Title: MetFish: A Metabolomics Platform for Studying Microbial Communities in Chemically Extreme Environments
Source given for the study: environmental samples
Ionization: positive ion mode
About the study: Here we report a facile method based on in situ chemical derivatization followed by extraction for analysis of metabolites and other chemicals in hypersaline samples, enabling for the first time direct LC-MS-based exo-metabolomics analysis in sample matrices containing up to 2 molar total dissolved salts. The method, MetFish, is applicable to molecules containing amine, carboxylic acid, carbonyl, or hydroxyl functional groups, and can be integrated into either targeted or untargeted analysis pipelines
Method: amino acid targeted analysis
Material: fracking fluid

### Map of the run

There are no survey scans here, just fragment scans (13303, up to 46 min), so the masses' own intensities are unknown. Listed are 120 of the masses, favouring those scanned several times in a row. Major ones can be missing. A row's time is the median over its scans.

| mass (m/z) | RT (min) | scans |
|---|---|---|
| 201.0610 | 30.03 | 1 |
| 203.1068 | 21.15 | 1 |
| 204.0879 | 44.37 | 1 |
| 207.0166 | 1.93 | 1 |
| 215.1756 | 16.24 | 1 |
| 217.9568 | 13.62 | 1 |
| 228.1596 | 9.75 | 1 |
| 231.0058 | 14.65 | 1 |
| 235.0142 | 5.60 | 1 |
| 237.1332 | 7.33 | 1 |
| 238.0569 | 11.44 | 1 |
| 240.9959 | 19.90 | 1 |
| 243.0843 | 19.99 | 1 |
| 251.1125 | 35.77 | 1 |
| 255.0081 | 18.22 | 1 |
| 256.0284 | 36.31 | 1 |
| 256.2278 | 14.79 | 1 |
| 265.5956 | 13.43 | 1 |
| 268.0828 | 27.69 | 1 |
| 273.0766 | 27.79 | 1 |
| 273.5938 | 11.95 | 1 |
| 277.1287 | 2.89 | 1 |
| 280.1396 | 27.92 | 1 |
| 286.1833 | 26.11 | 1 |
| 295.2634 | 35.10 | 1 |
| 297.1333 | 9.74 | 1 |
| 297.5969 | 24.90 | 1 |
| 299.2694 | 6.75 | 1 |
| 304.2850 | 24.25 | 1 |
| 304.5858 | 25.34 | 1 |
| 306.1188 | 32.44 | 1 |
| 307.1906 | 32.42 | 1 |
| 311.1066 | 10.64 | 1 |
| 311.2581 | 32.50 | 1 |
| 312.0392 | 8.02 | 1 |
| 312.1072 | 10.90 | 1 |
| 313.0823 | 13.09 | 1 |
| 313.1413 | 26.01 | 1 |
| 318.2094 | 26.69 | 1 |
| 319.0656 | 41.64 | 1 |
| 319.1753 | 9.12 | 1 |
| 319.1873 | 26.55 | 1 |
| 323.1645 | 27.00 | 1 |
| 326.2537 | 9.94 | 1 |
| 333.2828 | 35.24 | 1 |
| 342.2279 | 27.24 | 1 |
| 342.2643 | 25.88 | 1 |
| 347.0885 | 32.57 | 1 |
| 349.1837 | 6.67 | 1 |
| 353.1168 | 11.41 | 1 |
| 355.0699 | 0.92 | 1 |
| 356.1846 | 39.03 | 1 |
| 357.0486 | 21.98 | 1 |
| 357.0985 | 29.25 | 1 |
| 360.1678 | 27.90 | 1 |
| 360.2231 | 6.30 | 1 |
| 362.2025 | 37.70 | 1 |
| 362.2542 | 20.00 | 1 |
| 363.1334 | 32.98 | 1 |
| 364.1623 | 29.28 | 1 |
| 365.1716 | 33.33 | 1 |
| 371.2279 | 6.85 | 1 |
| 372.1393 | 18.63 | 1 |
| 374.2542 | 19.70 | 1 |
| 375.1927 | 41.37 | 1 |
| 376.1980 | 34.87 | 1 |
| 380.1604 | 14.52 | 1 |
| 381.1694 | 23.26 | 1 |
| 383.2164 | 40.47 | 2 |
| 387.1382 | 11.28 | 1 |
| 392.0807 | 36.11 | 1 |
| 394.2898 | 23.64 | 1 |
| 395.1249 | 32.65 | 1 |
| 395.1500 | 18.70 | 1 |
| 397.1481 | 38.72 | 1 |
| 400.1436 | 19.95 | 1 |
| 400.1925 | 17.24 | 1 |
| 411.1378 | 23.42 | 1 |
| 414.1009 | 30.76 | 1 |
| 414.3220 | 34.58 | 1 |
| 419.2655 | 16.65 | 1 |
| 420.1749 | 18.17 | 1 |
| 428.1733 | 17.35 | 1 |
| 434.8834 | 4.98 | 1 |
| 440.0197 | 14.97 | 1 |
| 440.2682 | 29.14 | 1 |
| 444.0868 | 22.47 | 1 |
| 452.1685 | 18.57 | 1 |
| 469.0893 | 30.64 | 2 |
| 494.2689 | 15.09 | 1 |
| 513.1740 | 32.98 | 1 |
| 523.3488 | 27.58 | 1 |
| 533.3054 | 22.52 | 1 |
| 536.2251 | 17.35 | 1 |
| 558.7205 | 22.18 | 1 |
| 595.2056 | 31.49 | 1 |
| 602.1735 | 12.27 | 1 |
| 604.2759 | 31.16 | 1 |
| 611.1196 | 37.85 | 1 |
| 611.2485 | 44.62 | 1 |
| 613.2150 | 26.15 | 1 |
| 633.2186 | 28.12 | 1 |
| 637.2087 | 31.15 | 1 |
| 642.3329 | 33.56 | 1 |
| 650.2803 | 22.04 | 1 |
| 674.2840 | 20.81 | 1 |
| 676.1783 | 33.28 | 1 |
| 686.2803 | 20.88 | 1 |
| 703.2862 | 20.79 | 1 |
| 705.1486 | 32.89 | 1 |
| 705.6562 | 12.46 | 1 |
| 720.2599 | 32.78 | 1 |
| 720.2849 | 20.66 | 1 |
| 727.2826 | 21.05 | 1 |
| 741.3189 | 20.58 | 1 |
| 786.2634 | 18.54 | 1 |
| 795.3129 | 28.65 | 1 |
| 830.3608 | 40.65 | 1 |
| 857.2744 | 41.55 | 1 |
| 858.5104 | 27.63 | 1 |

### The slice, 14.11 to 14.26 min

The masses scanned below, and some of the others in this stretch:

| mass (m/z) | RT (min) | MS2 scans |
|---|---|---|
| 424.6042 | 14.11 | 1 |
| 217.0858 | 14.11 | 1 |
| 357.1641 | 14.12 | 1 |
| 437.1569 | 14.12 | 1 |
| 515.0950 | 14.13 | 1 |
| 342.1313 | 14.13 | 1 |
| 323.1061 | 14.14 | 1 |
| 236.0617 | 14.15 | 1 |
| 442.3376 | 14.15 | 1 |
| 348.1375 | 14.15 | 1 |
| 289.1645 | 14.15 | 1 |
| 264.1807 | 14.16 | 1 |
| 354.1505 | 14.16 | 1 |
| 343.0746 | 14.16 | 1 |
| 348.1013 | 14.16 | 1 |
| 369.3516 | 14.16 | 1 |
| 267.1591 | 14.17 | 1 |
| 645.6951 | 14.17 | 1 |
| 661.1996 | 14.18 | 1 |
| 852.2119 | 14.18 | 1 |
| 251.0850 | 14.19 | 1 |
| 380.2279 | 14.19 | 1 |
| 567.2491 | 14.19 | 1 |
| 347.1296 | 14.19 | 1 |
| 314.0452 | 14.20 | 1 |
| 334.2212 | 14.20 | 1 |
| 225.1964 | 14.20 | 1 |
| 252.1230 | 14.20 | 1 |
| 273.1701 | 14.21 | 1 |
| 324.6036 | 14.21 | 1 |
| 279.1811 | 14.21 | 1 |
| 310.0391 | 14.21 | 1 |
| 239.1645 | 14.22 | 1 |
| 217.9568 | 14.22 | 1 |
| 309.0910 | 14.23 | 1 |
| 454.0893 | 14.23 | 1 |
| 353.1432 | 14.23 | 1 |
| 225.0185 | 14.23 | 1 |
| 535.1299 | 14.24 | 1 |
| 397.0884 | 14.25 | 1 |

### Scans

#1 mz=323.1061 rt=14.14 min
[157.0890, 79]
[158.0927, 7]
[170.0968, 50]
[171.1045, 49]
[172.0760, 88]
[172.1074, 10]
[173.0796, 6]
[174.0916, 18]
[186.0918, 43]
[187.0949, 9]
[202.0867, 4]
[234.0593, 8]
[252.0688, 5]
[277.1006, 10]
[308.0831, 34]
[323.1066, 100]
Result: C15H19N2O4S+; most likely C15H18N2O4S as [M+H]+. No structure assigned. Likely class: Naphthalenes.
Peak formulas, by exact mass:
- 157.0890 C11H11N+•
- 172.0760 C11H10NO+
- 186.0918 C12H12NO+
- 202.0867 C12H12NO2+
- 234.0593 C12H12NO2S+ loss of C3H7NO2
- 308.0831 C14H16N2O4S+•
- 323.1066 C15H19N2O4S+ (precursor)
Structure candidates for C15H18N2O4S [M+H]+, most likely first:
- 40% CN(C)c1cccc2c(S(=O)(=O)N(C)CC(=O)O)cccc12
- 19% CC(NS(=O)(=O)c1cccc2c(N(C)C)cccc12)C(=O)O
- 41% other

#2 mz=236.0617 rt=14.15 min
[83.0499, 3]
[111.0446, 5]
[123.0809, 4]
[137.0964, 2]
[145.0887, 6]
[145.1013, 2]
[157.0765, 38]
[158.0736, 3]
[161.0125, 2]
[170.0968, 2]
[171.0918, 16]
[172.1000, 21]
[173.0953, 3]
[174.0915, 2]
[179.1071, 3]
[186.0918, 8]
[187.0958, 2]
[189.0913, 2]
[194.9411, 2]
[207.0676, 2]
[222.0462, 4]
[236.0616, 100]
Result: By mass alone: 157.0765 C10H9N2+.

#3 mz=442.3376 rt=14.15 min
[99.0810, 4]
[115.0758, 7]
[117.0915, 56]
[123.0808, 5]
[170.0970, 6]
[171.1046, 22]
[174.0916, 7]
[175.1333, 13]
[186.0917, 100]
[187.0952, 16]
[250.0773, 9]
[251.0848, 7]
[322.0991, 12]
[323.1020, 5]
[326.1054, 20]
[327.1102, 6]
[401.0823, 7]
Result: Best ion formula, uncertain: C21H48NO8+.

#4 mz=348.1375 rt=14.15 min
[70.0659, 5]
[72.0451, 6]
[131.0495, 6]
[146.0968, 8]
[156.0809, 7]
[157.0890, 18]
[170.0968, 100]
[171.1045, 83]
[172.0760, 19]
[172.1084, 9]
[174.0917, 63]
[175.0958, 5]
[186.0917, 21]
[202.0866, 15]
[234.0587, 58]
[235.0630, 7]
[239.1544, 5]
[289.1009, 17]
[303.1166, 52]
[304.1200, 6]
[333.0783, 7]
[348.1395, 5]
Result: [M+H]+ of C17H21N3O3S; a weak lead is CN(C)c1cccc2c(S(=O)(=O)N3CCCC3C(N)=O)cccc12 or something close to it.
Peak formulas, by exact mass:
- 70.0659 C4H8N+
- 72.0451 C3H6NO+
- 131.0495 C9H7O+
- 146.0968 C10H12N+
- 156.0809 C11H10N+
- 157.0890 C11H11N+•
- 172.0760 C11H10NO+
- 186.0917 C12H12NO+
- 202.0866 C12H12NO2+
- 234.0587 C12H12NO2S+
- 289.1009 C15H17N2O2S+ loss of C2H5NO
- 303.1166 C16H19N2O2S+ loss of CH3NO
- 348.1395 C17H22N3O3S+ (precursor)
Structure candidates for C17H21N3O3S [M+H]+, most likely first:
- 27% CN(C)c1cccc2c(S(=O)(=O)N3CCCC3C(N)=O)cccc12
- 73% other

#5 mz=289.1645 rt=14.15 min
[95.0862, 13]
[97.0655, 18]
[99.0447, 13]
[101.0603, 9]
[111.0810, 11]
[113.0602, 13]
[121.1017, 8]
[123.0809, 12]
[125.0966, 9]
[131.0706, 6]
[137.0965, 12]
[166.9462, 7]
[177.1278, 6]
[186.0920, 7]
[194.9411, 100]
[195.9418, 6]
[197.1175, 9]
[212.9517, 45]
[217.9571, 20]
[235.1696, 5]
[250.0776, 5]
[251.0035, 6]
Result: By mass alone: 125.0966 C8H13O+, 123.0809 C8H11O+, 121.1017 C9H13+, 113.0602 C6H9O2+, 111.0810 C7H11O+, 101.0603 C5H9O2+, 99.0447 C5H7O2+, 97.0655 C6H9O+, 95.0862 C7H11+.

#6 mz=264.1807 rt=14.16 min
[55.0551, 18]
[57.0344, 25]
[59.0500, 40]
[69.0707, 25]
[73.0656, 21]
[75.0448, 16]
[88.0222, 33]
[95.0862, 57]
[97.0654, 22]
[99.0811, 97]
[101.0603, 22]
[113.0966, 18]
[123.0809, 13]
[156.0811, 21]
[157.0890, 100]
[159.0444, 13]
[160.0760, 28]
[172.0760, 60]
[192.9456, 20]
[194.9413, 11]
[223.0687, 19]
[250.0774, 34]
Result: Best ion formula, uncertain: C12H26NO5+.
Peak formulas, by exact mass:
- 55.0551 C4H7+
- 57.0344 C3H5O+
- 59.0500 C3H7O+
- 69.0707 C5H9+
- 73.0656 C4H9O+
- 75.0448 C3H7O2+
- 95.0862 C7H11+
- 97.0654 C6H9O+
- 99.0811 C6H11O+
- 101.0603 C5H9O2+
- 113.0966 C7H13O+
- 123.0809 C8H11O+

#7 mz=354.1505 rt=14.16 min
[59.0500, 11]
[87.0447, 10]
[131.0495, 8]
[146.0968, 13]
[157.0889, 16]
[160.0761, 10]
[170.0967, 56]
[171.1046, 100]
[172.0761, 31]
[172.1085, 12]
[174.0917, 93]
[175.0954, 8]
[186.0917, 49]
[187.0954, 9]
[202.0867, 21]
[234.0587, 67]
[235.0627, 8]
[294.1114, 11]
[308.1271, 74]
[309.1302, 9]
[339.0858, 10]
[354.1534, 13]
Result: By mass alone: 146.0968 C10H12N+, 87.0447 C4H7O2+, 59.0500 C3H7O+.

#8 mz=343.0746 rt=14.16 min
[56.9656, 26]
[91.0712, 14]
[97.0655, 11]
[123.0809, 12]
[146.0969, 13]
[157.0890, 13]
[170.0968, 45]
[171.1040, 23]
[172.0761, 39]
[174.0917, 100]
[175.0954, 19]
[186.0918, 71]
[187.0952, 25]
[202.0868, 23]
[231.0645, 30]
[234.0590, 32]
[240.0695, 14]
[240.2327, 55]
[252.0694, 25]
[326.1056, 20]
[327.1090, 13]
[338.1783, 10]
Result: By mass alone: 146.0969 C10H12N+, 123.0809 C8H11O+, 97.0655 C6H9O+.

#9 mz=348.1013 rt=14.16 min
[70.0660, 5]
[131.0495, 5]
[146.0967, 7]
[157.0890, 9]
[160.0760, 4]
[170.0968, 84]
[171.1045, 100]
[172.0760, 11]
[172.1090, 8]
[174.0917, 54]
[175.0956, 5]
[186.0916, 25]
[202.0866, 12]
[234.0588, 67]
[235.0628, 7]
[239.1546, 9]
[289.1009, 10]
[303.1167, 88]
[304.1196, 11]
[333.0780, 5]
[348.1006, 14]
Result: C16H18N3O4S+; most likely C16H17N3O4S as [M+H]+. No structure assigned.
Peak formulas, by exact mass:
- 70.0660 C4H8N+
- 131.0495 C9H7O+
- 146.0967 C10H12N+
- 160.0760 C10H10NO+
- 172.0760 C11H10NO+
- 186.0916 C12H12NO+
- 202.0866 C12H12NO2+
- 234.0588 C12H12NO2S+
- 289.1009 C15H17N2O2S+ loss of CHNO2
- 348.1006 C16H18N3O4S+ (precursor)

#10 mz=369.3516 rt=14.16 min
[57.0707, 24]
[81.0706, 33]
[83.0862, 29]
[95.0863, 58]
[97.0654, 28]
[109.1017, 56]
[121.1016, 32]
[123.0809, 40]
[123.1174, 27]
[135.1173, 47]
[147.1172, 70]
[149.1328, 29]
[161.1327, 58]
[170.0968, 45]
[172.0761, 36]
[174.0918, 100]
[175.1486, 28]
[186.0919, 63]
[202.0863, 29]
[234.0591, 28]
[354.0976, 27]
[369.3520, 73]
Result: Best ion formula, uncertain: C27H45+.

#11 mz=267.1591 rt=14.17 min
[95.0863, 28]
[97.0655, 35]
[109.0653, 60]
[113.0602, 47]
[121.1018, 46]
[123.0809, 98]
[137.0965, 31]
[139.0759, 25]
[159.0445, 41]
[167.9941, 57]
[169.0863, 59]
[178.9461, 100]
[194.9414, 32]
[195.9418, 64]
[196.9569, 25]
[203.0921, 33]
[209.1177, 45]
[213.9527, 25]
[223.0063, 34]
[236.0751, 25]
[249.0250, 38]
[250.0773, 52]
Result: Best ion formula, uncertain: C15H23O4+.
Peak formulas, by exact mass:
- 95.0863 C7H11+
- 97.0655 C6H9O+
- 109.0653 C7H9O+
- 113.0602 C6H9O2+
- 121.1018 C9H13+
- 123.0809 C8H11O+
- 137.0965 C9H13O+
- 139.0759 C8H11O2+
- 169.0863 C9H13O3+ loss of C6H10O
- 209.1177 C12H17O3+ loss of C3H6O
Structure candidates for C15H22O4 [M+H]+, most likely first:
- 11% Isoleptospermone, CCC(C)C(=O)C1C(=O)C(C)(C)C(=O)C(C)(C)C1=O
- 4% CC(=O)C=CC12OC1(C)C(OC(C)=O)CCC2(C)C
- 85% other

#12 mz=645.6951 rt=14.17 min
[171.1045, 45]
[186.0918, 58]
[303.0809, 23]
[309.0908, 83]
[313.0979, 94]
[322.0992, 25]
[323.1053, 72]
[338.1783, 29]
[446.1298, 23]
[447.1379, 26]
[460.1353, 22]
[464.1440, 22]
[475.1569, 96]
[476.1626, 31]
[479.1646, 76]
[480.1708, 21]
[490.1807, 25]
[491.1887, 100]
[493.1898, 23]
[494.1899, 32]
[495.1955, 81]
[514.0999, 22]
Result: Unassigned.

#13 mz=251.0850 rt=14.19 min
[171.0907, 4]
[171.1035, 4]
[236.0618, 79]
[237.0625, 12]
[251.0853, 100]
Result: [M+H]+ of C12H14N2O2S, probably Dansylamide, CN(C)c1cccc2c(S(N)(=O)=O)cccc12. Likely class: Naphthalenes.
Peak formulas, by exact mass:
- 236.0618 C11H12N2O2S+•
- 251.0853 C12H15N2O2S+ (precursor)
Structure candidates for C12H14N2O2S [M+H]+, most likely first:
- 78% Dansylamide, CN(C)c1cccc2c(S(N)(=O)=O)cccc12
- 22% other

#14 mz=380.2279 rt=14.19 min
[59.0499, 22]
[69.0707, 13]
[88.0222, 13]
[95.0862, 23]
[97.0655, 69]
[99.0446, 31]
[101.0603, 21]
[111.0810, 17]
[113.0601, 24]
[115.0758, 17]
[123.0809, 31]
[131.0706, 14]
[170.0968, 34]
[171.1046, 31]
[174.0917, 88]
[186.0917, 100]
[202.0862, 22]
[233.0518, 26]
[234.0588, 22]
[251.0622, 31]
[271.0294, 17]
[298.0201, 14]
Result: Best ion formula, uncertain: C17H34NO8+.
Peak formulas, by exact mass:
- 59.0499 C3H7O+
- 69.0707 C5H9+
- 95.0862 C7H11+
- 97.0655 C6H9O+
- 99.0446 C5H7O2+
- 101.0603 C5H9O2+
- 111.0810 C7H11O+
- 113.0601 C6H9O2+
- 115.0758 C6H11O2+
- 123.0809 C8H11O+
- 131.0706 C6H11O3+
- 186.0917 C12H12NO+

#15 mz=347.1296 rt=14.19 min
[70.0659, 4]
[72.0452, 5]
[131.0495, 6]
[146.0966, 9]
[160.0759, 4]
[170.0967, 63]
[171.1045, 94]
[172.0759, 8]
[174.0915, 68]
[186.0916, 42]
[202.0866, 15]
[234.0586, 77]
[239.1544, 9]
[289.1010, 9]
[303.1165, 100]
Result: By mass alone: 146.0966 C10H12N+.

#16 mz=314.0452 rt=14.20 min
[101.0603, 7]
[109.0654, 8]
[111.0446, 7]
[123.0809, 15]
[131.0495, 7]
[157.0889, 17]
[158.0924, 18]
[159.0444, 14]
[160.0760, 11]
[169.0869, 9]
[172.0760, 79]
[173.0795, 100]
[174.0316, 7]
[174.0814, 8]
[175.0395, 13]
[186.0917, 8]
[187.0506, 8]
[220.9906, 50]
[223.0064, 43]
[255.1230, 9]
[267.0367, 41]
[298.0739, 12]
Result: Best ion formula, uncertain: C14H13NNaO4S+. This ion alone may not settle the call.
Peak formulas, by exact mass:
- 101.0603 C5H9O2+
- 109.0654 C7H9O+
- 111.0446 C6H7O2+
- 123.0809 C8H11O+
- 131.0495 C9H7O+
- 157.0889 C11H11N+•
- 159.0444 C10H7O2+
- 160.0760 C10H10NO+
- 172.0760 C11H10NO+
- 175.0395 C10H7O3+
- 186.0917 C12H12NO+
- 223.0064 C10H7O4S+ loss of C4H6NNa

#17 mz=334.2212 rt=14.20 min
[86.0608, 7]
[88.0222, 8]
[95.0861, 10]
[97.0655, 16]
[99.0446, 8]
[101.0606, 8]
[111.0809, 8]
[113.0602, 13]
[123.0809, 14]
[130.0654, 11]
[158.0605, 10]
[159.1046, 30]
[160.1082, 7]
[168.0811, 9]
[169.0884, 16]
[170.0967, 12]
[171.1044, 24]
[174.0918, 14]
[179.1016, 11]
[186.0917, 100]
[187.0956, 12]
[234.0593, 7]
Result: By mass alone: 130.0654 C9H8N+, 123.0809 C8H11O+, 113.0602 C6H9O2+, 111.0809 C7H11O+, 101.0606 C5H9O2+, 99.0446 C5H7O2+, 97.0655 C6H9O+, 95.0861 C7H11+, 86.0608 C4H8NO+. Ranked ion formulas (unconfirmed): C20H32NOS+, score 0.13.

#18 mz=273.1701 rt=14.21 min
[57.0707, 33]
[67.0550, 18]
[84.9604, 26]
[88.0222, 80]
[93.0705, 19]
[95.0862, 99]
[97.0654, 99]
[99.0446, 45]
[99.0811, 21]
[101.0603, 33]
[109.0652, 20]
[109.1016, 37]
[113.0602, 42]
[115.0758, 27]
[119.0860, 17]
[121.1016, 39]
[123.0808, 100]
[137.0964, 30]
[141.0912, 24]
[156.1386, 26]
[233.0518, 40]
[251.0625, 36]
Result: C14H25O5+; most likely C14H24O5 as [M+H]+. No structure assigned.
Peak formulas, by exact mass:
- 57.0707 C4H9+
- 67.0550 C5H7+
- 93.0705 C7H9+
- 95.0862 C7H11+
- 97.0654 C6H9O+
- 99.0446 C5H7O2+
- 99.0811 C6H11O+
- 101.0603 C5H9O2+
- 109.0652 C7H9O+
- 109.1016 C8H13+
- 113.0602 C6H9O2+
- 115.0758 C6H11O2+
- 119.0860 C9H11+
- 121.1016 C9H13+
- 123.0808 C8H11O+
- 137.0964 C9H13O+
- 141.0912 C8H13O2+

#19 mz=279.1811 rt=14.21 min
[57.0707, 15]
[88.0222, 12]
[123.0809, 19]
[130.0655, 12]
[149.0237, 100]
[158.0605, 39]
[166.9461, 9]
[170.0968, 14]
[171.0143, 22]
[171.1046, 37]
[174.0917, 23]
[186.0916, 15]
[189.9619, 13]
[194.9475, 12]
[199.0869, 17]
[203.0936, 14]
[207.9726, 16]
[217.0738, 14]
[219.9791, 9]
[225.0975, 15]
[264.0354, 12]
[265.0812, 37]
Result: By mass alone: 130.0655 C9H8N+, 57.0707 C4H9+.

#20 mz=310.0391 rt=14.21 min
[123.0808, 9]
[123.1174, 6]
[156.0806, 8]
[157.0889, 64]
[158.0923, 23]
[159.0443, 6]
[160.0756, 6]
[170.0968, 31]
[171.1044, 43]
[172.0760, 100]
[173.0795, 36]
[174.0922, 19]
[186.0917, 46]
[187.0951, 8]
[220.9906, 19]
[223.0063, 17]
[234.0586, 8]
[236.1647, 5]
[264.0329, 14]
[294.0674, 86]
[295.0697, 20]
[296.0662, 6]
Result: Best ion formula, uncertain: C13H12NO6S+.
Peak formulas, by exact mass:
- 156.0806 C11H10N+
- 157.0889 C11H11N+•
- 159.0443 C10H7O2+
- 160.0756 C10H10NO+
- 172.0760 C11H10NO+
- 186.0917 C12H12NO+
- 223.0063 C10H7O4S+ loss of C3H5NO2
- 264.0329 C12H10NO4S+ loss of CH2O2

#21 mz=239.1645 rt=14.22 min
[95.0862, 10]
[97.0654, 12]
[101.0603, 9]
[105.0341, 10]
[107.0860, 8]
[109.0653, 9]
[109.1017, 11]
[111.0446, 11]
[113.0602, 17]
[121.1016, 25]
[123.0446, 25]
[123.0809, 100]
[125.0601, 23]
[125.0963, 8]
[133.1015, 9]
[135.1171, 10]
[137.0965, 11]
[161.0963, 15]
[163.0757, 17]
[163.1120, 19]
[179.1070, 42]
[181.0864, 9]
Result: The ion is C14H23O3+.
Peak formulas, by exact mass:
- 95.0862 C7H11+
- 97.0654 C6H9O+
- 101.0603 C5H9O2+
- 105.0341 C7H5O+
- 107.0860 C8H11+
- 109.0653 C7H9O+
- 109.1017 C8H13+
- 111.0446 C6H7O2+
- 113.0602 C6H9O2+
- 121.1016 C9H13+
- 123.0446 C7H7O2+
- 123.0809 C8H11O+
- 125.0601 C7H9O2+
- 125.0963 C8H13O+
- 133.1015 C10H13+
- 135.1171 C10H15+
- 137.0965 C9H13O+
- 161.0963 C11H13O+
- 163.1120 C11H15O+ loss of C3H8O2
- 179.1070 C11H15O2+ loss of C3H8O
- 181.0864 C10H13O3+ loss of C4H10

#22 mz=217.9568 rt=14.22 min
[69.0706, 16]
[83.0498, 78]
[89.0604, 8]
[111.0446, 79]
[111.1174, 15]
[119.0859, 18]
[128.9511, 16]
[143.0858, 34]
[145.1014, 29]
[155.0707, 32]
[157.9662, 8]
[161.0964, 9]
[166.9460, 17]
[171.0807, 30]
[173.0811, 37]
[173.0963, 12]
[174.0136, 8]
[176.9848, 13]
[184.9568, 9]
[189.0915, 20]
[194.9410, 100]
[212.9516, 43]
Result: No annotation.

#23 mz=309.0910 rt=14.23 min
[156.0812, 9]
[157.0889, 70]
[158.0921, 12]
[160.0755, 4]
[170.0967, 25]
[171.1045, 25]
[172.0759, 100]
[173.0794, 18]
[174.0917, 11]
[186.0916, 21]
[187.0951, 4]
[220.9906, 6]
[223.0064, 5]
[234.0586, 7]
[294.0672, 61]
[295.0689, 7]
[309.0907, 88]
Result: The ion is C14H17N2O4S+.
Peak formulas, by exact mass:
- 156.0812 C11H10N+
- 157.0889 C11H11N+•
- 160.0755 C10H10NO+
- 172.0759 C11H10NO+
- 186.0916 C12H12NO+
- 223.0064 C10H7O4S+ loss of C4H10N2
- 234.0586 C12H12NO2S+ loss of C2H5NO2
- 294.0672 C13H14N2O4S+•
- 309.0907 C14H17N2O4S+ (precursor)

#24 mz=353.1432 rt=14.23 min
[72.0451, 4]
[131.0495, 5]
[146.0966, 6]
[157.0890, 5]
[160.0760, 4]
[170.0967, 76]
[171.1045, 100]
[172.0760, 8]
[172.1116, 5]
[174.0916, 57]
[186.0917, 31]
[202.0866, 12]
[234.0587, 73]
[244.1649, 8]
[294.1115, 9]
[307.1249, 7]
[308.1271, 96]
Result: By mass alone: 146.0966 C10H12N+.

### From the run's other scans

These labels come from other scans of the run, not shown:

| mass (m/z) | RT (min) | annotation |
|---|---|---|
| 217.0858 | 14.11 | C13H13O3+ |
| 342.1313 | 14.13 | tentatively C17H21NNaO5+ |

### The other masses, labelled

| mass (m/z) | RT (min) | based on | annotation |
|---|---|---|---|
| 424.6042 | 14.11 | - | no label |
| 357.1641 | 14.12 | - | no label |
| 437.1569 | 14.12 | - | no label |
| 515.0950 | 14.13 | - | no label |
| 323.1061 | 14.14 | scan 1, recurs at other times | probably C15H18N2O4S [M+H]+ (perhaps background, or a peak's tail) |
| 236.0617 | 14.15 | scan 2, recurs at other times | no label (perhaps background, or a peak's tail) |
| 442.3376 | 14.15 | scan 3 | tentatively C21H48NO8+ |
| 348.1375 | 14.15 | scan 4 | tentatively CN(C)c1cccc2c(S(=O)(=O)N3CCCC3C(N)=O)cccc12 or an isomer, C17H21N3O3S [M+H]+ |
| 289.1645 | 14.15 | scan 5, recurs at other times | no label (perhaps background, or a peak's tail) |
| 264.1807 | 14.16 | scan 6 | tentatively C12H26NO5+ |
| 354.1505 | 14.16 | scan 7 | no label |
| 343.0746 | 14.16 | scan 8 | no label |
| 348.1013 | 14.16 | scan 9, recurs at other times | probably C16H17N3O4S [M+H]+ (perhaps background, or a peak's tail) |
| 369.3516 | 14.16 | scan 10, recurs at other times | tentatively C27H45+ (perhaps background, or a peak's tail) |
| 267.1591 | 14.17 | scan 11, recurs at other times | tentatively C15H23O4+ (perhaps background, or a peak's tail) |
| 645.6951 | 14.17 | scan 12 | no label |
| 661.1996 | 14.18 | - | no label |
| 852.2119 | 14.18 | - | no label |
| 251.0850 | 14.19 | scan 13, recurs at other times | likely Dansylamide, C12H14N2O2S [M+H]+ (perhaps background, or a peak's tail) |
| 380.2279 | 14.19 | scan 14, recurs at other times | tentatively C17H34NO8+ (perhaps background, or a peak's tail) |
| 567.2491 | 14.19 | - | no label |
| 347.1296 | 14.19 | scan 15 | no label |
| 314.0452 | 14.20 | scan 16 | tentatively C14H13NNaO4S+ |
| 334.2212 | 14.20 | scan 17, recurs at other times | no label (perhaps background, or a peak's tail) |
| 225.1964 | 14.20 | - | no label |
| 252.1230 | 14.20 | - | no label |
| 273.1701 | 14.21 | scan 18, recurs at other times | probably C14H24O5 [M+H]+ (perhaps background, or a peak's tail) |
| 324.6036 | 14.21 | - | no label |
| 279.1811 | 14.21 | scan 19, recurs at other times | no label (perhaps background, or a peak's tail) |
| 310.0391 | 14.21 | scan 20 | tentatively C13H12NO6S+ |
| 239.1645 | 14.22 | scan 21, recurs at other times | C14H23O3+ (perhaps background, or a peak's tail) |
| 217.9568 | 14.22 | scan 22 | no label |
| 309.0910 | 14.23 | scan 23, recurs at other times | C14H17N2O4S+ (perhaps background, or a peak's tail) |
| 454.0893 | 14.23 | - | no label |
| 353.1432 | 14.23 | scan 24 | no label |
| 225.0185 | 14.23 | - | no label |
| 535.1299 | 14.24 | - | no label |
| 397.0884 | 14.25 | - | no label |